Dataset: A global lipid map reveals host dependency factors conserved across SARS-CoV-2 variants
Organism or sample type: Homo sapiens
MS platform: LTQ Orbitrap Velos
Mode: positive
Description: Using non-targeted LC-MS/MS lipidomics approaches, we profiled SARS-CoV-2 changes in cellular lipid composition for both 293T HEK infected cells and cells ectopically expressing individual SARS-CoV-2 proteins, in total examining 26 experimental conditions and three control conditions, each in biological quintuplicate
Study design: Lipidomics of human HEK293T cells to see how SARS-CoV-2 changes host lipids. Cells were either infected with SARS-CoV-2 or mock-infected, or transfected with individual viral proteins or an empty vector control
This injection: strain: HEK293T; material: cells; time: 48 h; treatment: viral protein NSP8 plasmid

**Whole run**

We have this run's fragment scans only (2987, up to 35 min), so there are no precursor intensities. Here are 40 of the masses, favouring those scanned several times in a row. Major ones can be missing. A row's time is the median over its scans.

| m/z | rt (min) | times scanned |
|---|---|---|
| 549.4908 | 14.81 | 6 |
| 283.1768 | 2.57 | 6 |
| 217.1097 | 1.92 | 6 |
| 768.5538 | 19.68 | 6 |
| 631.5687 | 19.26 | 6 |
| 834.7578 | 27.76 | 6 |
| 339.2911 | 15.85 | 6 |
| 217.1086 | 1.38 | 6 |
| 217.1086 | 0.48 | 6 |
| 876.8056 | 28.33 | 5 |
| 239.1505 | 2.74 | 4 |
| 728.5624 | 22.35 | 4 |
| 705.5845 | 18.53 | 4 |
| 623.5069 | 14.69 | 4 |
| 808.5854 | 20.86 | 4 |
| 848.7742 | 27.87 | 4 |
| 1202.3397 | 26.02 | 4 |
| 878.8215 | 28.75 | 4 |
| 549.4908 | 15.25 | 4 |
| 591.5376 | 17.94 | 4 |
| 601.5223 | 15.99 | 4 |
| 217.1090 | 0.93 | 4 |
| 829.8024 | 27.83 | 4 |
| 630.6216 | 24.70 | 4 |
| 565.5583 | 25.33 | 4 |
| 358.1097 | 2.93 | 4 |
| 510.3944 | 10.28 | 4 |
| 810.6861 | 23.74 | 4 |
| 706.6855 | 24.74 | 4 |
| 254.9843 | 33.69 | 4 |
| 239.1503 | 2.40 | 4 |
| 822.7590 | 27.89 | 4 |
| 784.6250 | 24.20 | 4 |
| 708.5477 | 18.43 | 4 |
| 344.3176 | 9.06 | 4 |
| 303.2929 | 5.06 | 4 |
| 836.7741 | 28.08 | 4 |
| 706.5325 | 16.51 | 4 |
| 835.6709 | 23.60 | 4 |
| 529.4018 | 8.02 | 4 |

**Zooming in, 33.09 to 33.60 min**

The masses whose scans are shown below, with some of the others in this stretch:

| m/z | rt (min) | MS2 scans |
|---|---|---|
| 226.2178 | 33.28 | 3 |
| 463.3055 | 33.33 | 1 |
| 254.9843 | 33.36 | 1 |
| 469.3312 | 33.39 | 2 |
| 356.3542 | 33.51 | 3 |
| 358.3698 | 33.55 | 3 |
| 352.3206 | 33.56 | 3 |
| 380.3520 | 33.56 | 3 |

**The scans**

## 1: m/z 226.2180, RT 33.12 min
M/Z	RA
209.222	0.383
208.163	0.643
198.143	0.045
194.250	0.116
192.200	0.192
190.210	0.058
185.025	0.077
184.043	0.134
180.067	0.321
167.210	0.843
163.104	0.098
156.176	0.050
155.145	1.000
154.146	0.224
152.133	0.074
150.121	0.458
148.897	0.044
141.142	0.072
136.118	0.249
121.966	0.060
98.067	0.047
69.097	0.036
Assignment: Tentative composition C14H28NO+. A better scan would help confirm this. Some main peaks are unassigned, so the spectrum may be mixed.

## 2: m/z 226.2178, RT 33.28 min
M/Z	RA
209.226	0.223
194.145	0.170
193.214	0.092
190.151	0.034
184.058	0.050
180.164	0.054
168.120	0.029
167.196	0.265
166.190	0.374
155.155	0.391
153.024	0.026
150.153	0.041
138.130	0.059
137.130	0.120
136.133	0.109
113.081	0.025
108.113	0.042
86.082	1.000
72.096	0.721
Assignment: Tentative composition C14H28NO+. A better scan would help confirm this. Some main peaks are unassigned, so the spectrum may be mixed.

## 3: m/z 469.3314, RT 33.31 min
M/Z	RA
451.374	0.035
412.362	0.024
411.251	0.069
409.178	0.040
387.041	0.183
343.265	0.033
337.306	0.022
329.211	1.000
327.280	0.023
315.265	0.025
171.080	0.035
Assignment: Tentative composition C28H46NaO4+.
Peak assignments:
329.211: C19H30NaO3+

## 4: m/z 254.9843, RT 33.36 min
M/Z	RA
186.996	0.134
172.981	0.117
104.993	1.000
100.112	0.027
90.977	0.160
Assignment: Probably not a sample metabolite as such: salt cluster ion, C5H7O6Na4+.

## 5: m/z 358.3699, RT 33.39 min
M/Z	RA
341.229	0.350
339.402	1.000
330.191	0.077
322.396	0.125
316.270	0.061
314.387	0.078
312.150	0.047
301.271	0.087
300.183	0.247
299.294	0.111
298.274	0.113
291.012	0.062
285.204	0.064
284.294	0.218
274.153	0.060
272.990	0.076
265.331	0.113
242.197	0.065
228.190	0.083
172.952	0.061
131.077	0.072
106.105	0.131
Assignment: Tentative composition C22H48NO2+.

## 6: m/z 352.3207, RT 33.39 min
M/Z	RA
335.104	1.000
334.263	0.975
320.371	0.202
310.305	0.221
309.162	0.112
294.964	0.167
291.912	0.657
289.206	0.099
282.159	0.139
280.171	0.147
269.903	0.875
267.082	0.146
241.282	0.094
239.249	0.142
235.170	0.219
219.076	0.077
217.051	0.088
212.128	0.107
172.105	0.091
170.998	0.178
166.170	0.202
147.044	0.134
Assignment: Tentative composition C20H43NNaO2+. This ion alone may not settle the call. Some main peaks are unassigned, so the spectrum may be mixed.

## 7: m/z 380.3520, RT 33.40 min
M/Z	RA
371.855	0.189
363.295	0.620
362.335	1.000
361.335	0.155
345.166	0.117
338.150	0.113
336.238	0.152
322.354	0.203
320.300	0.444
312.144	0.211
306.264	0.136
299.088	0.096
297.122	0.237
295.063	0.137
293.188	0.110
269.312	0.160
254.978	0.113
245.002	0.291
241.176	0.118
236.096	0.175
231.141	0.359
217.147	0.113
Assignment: Tentative composition C22H47NNaO2+. This ion alone may not settle the call.

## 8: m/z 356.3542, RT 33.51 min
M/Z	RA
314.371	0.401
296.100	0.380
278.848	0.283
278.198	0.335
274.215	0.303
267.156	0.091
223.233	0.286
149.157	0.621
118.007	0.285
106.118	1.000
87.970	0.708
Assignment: Tentative composition C22H46NO2+. Some main peaks are unassigned, so the spectrum may be mixed.

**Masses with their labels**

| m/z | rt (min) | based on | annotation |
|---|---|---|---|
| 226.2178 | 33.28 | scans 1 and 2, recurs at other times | tentatively C14H28NO+ (the spectrum may be mixed) (perhaps background, or a peak's tail) |
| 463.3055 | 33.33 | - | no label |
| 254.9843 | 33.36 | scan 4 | probably a salt cluster ion |
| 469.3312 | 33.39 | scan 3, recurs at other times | tentatively C28H46NaO4+ (perhaps background, or a peak's tail) |
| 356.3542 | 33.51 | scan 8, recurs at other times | tentatively C22H46NO2+ (the spectrum may be mixed) (perhaps background, or a peak's tail) |
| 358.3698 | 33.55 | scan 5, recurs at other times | tentatively C22H48NO2+ (perhaps background, or a peak's tail) |
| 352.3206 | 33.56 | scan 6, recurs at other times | tentatively C20H43NNaO2+ (the spectrum may be mixed) (perhaps background, or a peak's tail) |
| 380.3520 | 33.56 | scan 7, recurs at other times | tentatively C22H47NNaO2+ (perhaps background, or a peak's tail) |